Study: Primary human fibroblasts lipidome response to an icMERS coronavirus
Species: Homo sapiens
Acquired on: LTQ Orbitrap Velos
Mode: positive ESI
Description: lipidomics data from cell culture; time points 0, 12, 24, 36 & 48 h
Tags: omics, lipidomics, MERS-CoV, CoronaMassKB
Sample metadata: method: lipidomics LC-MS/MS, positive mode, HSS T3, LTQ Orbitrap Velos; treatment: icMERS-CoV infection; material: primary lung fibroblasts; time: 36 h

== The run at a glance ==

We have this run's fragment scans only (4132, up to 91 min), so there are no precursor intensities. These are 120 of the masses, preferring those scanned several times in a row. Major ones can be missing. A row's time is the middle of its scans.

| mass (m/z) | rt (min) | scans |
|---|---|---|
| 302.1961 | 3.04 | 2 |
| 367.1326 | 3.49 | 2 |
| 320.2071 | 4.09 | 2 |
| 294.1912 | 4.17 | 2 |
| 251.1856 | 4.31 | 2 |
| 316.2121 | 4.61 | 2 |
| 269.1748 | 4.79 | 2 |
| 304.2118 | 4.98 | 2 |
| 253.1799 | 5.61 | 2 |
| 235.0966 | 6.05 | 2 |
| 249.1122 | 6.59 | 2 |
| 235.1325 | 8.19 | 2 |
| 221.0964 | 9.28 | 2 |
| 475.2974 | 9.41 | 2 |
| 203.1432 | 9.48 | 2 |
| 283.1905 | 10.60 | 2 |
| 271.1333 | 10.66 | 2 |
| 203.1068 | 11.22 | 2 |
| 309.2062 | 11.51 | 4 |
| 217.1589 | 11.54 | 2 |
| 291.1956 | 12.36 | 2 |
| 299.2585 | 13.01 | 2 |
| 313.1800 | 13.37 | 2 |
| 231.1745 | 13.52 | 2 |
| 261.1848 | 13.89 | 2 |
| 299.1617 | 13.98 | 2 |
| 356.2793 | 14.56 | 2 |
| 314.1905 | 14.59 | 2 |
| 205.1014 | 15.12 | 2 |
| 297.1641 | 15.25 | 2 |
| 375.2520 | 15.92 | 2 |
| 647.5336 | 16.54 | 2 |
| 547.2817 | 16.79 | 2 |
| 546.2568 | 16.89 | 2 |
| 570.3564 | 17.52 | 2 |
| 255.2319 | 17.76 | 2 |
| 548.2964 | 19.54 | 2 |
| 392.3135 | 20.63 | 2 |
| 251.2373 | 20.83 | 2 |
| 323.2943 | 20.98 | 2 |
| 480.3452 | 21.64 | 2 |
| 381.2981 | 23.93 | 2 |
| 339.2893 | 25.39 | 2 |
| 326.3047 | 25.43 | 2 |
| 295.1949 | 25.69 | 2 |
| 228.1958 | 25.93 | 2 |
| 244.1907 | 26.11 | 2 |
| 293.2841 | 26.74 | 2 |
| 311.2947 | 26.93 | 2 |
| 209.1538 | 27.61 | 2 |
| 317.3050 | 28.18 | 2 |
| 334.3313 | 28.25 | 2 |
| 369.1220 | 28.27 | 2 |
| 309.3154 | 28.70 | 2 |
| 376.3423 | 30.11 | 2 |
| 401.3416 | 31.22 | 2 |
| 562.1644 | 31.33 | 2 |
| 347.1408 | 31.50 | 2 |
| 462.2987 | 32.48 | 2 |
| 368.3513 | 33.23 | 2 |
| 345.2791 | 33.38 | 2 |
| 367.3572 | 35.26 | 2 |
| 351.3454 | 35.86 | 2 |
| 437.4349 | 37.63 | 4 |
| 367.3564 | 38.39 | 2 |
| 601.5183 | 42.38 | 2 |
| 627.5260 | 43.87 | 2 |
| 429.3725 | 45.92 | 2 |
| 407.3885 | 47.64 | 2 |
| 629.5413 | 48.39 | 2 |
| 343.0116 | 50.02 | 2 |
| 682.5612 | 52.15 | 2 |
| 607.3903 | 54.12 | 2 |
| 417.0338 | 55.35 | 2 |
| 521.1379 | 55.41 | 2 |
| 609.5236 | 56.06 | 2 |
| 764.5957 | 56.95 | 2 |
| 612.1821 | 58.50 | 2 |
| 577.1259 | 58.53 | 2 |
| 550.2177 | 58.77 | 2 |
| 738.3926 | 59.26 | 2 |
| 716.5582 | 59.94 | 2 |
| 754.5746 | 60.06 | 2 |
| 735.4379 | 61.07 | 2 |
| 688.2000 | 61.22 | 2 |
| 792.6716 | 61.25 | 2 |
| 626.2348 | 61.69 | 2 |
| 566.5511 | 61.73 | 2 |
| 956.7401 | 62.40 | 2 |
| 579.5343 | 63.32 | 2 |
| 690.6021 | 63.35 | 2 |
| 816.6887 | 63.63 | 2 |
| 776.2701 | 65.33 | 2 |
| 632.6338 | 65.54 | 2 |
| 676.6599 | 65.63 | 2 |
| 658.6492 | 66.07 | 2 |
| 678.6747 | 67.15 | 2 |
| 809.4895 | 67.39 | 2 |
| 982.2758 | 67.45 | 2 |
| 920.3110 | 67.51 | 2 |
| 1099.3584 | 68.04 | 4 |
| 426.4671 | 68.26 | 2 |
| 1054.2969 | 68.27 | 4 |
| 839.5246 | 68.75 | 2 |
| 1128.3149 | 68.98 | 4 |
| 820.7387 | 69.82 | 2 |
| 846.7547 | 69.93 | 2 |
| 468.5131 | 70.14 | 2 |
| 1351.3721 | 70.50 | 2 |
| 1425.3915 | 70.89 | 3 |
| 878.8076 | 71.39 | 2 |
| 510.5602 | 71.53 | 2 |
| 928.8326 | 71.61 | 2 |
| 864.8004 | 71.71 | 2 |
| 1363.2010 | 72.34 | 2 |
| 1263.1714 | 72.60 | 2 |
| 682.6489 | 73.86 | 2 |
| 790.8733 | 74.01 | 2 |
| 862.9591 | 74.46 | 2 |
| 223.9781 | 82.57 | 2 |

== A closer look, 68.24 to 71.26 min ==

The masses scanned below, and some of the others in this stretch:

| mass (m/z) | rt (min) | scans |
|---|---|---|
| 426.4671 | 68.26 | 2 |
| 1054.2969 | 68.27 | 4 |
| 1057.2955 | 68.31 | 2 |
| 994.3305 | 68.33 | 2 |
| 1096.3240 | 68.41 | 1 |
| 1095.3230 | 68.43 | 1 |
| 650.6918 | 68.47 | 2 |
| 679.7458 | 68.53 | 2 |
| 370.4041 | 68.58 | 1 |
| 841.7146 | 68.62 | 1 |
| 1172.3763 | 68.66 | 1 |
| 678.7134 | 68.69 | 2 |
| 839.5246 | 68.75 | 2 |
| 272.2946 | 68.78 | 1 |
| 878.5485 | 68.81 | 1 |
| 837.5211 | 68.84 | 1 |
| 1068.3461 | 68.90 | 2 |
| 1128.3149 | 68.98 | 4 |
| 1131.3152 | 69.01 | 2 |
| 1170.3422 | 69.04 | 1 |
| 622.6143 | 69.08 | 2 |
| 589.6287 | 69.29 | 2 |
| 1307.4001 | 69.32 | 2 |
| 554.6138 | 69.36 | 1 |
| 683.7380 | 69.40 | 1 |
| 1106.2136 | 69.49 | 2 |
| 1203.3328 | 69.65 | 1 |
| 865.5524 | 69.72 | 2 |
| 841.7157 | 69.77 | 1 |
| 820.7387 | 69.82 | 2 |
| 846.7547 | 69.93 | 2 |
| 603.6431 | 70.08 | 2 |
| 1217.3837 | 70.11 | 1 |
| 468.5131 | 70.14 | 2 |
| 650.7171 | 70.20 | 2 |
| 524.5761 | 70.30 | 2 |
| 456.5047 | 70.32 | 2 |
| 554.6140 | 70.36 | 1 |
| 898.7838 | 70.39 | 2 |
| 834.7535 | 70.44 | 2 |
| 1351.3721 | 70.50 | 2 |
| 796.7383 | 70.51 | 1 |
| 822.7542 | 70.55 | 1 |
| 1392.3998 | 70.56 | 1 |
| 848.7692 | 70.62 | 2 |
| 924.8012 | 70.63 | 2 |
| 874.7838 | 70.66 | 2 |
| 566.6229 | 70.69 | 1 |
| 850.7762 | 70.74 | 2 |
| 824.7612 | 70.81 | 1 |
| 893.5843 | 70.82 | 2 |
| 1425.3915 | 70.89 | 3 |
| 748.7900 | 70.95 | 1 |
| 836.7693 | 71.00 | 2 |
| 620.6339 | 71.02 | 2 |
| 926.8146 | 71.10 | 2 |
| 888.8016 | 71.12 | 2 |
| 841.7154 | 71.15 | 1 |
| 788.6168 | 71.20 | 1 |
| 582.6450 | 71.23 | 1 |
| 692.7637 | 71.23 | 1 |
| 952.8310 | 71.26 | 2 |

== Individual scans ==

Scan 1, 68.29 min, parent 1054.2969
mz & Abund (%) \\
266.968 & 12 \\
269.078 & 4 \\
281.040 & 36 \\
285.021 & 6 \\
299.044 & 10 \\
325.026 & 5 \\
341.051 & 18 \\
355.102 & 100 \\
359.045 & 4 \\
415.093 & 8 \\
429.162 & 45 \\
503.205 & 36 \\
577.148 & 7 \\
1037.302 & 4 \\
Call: Reads as siloxane background ion. A better scan would help confirm this.

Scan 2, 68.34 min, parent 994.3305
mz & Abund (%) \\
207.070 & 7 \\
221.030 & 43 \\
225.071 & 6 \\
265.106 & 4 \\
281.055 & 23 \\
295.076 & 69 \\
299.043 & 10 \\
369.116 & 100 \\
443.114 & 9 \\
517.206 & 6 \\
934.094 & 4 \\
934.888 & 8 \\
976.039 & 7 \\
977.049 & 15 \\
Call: Reads as siloxane background ion. A better scan would help confirm this.

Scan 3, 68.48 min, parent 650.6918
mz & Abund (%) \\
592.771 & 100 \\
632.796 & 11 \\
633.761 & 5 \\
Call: Reads as inorganic or metal-containing ion. A better scan would help confirm this.

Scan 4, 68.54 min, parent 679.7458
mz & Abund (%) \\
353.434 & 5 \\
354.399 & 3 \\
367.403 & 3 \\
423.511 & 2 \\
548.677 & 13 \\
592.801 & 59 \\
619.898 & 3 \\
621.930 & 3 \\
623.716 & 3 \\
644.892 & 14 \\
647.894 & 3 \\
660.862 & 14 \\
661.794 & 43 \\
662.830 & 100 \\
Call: Reads as inorganic or metal-containing ion.

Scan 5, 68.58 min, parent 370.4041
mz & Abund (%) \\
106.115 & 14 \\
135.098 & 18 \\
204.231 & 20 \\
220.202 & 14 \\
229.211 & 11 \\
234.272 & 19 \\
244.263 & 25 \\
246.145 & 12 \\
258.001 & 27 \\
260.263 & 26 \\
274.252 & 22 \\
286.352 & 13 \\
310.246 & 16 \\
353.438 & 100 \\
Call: Ion formula probably C24H52NO+.

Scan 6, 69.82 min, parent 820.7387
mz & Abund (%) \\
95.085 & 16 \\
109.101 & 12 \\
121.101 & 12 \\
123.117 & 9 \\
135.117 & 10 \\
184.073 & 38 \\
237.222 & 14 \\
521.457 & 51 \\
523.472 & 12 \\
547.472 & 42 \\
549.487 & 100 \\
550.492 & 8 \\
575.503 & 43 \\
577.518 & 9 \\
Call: Level 3: TG 48:2 | C51H94O6 | [M+NH4]+.
Peaks:
577.518: C37H69O4+
575.503: C37H67O4+
549.487: C35H65O4+
547.472: C35H63O4+
523.472: C33H63O4+
521.457: C33H61O4+
237.222: C16H29O+
135.117: C10H15+
123.117: C9H15+
121.101: C9H13+
109.101: C8H13+
95.085: C7H11+

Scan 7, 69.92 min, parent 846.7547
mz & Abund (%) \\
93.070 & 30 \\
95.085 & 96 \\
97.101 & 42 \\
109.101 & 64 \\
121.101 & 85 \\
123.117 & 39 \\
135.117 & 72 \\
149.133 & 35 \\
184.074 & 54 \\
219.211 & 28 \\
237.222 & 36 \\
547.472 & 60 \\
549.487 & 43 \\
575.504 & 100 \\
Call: triacylglycerol; TG 50:3; C53H96O6; [M+NH4]+.
Peaks:
575.504: C37H67O4+
549.487: C35H65O4+
547.472: C35H63O4+
237.222: C16H29O+
219.211: C16H27+
149.133: C11H17+
135.117: C10H15+
123.117: C9H15+
121.101: C9H13+
109.101: C8H13+
97.101: C7H13+
95.085: C7H11+
93.070: C7H9+

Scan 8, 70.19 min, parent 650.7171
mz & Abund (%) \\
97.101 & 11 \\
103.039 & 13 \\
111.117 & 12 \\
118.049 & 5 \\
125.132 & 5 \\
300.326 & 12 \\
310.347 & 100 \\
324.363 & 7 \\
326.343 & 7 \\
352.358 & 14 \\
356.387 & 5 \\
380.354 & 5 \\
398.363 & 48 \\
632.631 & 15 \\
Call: Reads as inorganic or metal-containing ion. A better scan would help confirm this.

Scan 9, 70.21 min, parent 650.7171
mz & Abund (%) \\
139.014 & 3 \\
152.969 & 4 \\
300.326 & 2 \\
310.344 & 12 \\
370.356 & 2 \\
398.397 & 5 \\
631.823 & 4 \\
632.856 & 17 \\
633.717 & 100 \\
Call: Reads as inorganic or metal-containing ion. A better scan would help confirm this.

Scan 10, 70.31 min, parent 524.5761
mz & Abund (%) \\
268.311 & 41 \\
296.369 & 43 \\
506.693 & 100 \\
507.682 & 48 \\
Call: Reads as inorganic or metal-containing ion.

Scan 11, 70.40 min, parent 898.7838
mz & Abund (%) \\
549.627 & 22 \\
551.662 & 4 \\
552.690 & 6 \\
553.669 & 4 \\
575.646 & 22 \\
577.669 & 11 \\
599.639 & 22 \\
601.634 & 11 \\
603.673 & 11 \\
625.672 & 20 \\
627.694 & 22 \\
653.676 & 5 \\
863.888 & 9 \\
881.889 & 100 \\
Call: Ion formula probably C57H104NO6+. A better scan would help confirm this.

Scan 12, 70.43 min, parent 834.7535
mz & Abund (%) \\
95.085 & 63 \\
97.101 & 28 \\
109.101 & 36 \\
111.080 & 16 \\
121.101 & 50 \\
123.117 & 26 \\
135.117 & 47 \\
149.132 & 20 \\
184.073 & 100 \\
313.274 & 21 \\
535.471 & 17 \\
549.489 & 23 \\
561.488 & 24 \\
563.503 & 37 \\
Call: [M+NH4]+ of TG 49:2, C52H96O6 (rule-based lipid annotation).
Peaks:
563.503: C36H67O4+
561.488: C36H65O4+
549.489: C35H65O4+
535.471: C34H63O4+
313.274: C19H37O3+
149.132: C11H17+
135.117: C10H15+
123.117: C9H15+
121.101: C9H13+
111.080: C7H11O+
109.101: C8H13+
97.101: C7H13+
95.085: C7H11+

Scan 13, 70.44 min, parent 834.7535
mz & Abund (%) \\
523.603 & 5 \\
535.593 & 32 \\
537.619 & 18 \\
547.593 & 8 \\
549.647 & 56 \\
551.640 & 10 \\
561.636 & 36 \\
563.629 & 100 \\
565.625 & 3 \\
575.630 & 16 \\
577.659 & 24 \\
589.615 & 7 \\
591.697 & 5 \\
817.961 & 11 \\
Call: Ion formula probably C52H100NO6+.

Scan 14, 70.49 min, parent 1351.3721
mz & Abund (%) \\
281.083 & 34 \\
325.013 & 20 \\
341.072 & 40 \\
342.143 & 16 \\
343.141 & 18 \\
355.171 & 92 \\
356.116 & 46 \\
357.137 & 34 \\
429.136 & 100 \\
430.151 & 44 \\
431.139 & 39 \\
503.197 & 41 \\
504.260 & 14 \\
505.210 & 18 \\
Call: Reads as siloxane background ion. A better scan would help confirm this.

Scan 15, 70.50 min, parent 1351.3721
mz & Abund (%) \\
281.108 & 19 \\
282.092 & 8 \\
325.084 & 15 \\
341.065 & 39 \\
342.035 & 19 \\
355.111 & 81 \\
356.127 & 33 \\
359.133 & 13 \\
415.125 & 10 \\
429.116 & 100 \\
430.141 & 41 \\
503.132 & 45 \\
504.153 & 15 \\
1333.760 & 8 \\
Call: Reads as siloxane background ion. A better scan would help confirm this.

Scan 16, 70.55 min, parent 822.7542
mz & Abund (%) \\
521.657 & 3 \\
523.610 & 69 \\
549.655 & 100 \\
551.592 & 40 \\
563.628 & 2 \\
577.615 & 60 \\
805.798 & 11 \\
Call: Composition C51H100NO6+; not identified further. A better scan would help confirm this.

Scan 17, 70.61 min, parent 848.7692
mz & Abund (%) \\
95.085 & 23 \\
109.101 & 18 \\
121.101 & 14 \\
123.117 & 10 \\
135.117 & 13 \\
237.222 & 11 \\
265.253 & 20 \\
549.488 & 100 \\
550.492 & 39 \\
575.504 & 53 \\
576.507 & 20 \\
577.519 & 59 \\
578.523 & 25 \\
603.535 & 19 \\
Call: [M+NH4]+ of TG 50:2, C53H98O6 (rule-based lipid annotation).
Peaks:
603.535: C39H71O4+
577.519: C37H69O4+
575.504: C37H67O4+
549.488: C35H65O4+
265.253: C18H33O+
237.222: C16H29O+
135.117: C10H15+
123.117: C9H15+
121.101: C9H13+
109.101: C8H13+
95.085: C7H11+

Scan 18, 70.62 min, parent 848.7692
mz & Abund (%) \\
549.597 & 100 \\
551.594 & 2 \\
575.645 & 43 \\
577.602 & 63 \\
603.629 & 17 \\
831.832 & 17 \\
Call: Composition C53H102NO6+; not identified further. A better scan would help confirm this.

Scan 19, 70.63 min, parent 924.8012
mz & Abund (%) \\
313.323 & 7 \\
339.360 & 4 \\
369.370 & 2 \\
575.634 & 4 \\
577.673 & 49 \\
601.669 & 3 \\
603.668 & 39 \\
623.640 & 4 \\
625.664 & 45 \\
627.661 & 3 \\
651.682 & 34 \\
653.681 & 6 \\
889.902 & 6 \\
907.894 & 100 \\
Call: Ion formula probably C59H106NO6+.

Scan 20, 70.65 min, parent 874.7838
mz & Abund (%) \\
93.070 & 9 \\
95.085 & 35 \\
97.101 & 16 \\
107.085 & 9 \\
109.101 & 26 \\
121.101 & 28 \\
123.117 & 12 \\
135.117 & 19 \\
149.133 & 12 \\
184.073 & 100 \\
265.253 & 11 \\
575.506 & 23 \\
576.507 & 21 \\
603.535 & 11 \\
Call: Lipid: TG 52:3 (C55H100O6, [M+NH4]+).
Peaks:
603.535: C39H71O4+
265.253: C18H33O+
149.133: C11H17+
135.117: C10H15+
123.117: C9H15+
121.101: C9H13+
109.101: C8H13+
107.085: C8H11+
97.101: C7H13+
95.085: C7H11+
93.070: C7H9+

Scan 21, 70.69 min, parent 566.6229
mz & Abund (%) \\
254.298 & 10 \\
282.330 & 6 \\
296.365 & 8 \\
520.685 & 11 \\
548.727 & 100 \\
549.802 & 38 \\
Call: Composition C38H80NO+; not identified further. A better scan would help confirm this.

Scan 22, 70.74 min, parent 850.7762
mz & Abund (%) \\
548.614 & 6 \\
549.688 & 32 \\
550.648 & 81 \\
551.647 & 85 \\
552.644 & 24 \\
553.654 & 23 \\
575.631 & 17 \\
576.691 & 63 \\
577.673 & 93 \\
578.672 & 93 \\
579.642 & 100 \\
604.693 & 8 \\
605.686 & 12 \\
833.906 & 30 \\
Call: Ion formula probably C53H102NO6+. The selected precursor is its M+2 isotope peak.

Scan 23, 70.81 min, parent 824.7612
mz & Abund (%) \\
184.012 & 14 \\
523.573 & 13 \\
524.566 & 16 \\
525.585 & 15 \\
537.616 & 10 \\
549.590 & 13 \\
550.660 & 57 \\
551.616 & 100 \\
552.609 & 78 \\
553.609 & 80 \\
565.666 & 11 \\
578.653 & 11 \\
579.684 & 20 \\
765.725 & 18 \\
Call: Ion formula probably C51H100NO6+. The selected precursor is its M+2 isotope peak.

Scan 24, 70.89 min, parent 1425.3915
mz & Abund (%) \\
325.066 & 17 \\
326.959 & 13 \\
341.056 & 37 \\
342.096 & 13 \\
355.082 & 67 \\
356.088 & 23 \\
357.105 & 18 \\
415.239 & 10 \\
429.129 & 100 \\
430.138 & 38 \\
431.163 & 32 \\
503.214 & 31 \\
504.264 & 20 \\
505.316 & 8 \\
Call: Reads as siloxane background ion. A better scan would help confirm this.

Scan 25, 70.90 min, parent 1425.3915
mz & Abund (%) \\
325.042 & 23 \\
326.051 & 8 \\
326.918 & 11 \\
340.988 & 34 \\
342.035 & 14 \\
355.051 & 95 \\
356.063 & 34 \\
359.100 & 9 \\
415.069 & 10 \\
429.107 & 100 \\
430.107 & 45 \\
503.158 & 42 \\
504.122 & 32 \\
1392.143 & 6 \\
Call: Reads as siloxane background ion. A better scan would help confirm this.

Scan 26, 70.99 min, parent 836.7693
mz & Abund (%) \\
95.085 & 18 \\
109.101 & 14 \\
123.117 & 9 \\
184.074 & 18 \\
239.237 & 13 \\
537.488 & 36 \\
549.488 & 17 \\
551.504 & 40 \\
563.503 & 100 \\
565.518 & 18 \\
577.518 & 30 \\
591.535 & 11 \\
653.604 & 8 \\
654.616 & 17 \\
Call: triacylglycerol; TG 49:1; C52H98O6; [M+NH4]+. Sum composition; the individual chains are not resolved.
Peaks:
591.535: C38H71O4+
577.518: C37H69O4+
565.518: C36H69O4+
563.503: C36H67O4+
551.504: C35H67O4+
549.488: C35H65O4+
537.488: C34H65O4+
239.237: C16H31O+
123.117: C9H15+
109.101: C8H13+
95.085: C7H11+

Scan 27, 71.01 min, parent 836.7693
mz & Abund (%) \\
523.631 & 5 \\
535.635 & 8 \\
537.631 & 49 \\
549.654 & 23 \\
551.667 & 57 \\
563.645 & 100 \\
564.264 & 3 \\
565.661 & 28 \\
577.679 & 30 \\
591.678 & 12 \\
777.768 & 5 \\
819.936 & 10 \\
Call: Ion formula probably C52H102NO6+.

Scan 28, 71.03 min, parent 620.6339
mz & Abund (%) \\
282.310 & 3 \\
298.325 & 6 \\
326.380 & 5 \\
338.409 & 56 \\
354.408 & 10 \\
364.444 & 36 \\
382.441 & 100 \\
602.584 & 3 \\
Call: Composition C41H82NO2+; not identified further. A better scan would help confirm this.

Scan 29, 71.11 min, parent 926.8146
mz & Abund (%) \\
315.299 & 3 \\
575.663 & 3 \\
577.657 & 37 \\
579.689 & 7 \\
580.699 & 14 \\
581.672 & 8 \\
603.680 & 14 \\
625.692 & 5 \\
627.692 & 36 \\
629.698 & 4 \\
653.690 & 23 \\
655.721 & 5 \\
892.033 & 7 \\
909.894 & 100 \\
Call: Ion formula probably C59H108NO6+. A better scan would help confirm this.

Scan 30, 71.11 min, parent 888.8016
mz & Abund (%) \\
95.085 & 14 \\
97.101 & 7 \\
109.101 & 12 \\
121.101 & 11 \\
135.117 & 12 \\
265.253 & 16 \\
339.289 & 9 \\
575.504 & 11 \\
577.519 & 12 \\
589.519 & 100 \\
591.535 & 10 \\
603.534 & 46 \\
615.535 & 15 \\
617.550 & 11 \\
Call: Level 3: TG 53:3 | C56H102O6 | [M+NH4]+.
Peaks:
617.550: C40H73O4+
615.535: C40H71O4+
603.534: C39H71O4+
591.535: C38H71O4+
589.519: C38H69O4+
577.519: C37H69O4+
575.504: C37H67O4+
339.289: C21H39O3+
265.253: C18H33O+
135.117: C10H15+
121.101: C9H13+
109.101: C8H13+
97.101: C7H13+
95.085: C7H11+

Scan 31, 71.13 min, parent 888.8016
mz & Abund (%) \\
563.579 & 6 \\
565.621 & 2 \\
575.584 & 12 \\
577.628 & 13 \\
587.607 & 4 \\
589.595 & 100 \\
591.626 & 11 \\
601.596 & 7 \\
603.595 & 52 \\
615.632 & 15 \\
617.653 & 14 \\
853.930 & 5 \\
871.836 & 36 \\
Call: Ion formula probably C56H106NO6+.

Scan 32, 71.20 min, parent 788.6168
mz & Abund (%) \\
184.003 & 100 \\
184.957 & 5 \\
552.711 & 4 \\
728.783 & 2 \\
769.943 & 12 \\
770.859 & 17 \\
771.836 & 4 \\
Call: Ion formula probably C44H87NO8P+.

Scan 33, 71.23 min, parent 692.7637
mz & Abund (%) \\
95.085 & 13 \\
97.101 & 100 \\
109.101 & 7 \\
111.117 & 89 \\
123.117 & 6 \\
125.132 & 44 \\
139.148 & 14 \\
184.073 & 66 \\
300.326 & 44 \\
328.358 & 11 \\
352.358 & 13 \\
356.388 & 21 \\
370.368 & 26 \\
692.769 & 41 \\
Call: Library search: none. Formula: undetermined. Low-mass fragments fit 139.148 C10H19+, 125.132 C9H17+, 123.117 C9H15+, 111.117 C8H15+, 109.101 C8H13+, 97.101 C7H13+, 95.085 C7H11+.

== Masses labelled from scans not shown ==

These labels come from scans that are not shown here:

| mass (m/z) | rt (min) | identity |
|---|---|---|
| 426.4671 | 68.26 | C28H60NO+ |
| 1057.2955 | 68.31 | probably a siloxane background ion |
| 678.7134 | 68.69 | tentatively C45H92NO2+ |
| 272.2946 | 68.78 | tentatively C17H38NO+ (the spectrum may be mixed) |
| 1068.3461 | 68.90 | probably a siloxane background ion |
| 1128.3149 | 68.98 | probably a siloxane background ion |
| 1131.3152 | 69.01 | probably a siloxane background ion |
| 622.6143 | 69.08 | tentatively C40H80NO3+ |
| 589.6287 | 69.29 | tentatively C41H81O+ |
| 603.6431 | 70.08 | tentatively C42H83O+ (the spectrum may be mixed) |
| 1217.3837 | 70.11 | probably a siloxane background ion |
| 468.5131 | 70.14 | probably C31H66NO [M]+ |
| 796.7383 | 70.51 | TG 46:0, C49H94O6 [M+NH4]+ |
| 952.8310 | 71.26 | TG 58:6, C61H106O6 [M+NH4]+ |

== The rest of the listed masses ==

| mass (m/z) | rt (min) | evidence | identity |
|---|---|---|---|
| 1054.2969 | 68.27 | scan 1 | probably a siloxane background ion |
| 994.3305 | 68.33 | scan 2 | probably a siloxane background ion |
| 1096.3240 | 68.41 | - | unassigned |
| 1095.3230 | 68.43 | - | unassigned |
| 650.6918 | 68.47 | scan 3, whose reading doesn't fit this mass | unassigned |
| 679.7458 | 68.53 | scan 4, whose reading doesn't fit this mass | unassigned |
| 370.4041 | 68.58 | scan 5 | tentatively C24H52NO+ |
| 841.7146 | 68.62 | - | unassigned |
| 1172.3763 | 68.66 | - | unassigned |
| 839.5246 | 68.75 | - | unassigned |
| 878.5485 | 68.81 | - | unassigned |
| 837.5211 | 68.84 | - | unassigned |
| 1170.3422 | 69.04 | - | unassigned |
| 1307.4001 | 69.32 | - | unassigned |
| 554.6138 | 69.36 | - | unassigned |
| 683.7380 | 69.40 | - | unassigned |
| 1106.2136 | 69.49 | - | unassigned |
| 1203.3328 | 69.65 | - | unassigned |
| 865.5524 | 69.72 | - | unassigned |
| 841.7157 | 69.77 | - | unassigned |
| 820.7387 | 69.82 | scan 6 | TG 48:2, C51H94O6 [M+NH4]+ |
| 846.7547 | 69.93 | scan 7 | TG 50:3, C53H96O6 [M+NH4]+ |
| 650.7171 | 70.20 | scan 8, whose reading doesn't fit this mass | unassigned |
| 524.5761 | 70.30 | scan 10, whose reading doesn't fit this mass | unassigned |
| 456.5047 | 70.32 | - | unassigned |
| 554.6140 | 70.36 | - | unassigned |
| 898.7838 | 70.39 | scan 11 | tentatively C57H104NO6+ |
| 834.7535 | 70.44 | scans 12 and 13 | TG 49:2, C52H96O6 [M+NH4]+ |
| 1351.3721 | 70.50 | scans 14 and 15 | probably a siloxane background ion |
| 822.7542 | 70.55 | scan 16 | probably C51H100NO6+ |
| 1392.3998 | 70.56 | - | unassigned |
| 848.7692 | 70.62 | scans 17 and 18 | TG 50:2, C53H98O6 [M+NH4]+ |
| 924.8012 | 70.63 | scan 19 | tentatively C59H106NO6+ |
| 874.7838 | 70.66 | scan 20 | TG 52:3, C55H100O6 [M+NH4]+ |
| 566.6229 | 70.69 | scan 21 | probably C38H80NO+ |
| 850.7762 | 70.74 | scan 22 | perhaps an isotope peak of C53H102NO6+ |
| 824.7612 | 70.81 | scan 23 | perhaps an isotope peak of C51H100NO6+ |
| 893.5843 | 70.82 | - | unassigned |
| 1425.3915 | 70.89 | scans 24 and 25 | probably a siloxane background ion |
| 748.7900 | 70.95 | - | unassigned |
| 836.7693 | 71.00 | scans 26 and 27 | TG 49:1, C52H98O6 [M+NH4]+ |
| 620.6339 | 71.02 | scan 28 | probably C41H82NO2+ |
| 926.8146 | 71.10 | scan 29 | tentatively C59H108NO6+ |
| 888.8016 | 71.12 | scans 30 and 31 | TG 53:3, C56H102O6 [M+NH4]+ |
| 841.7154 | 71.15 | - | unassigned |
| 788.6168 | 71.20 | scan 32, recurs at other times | tentatively C44H87NO8P+ (perhaps background, or a peak's tail) |
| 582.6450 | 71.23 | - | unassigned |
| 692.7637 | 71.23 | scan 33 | unassigned |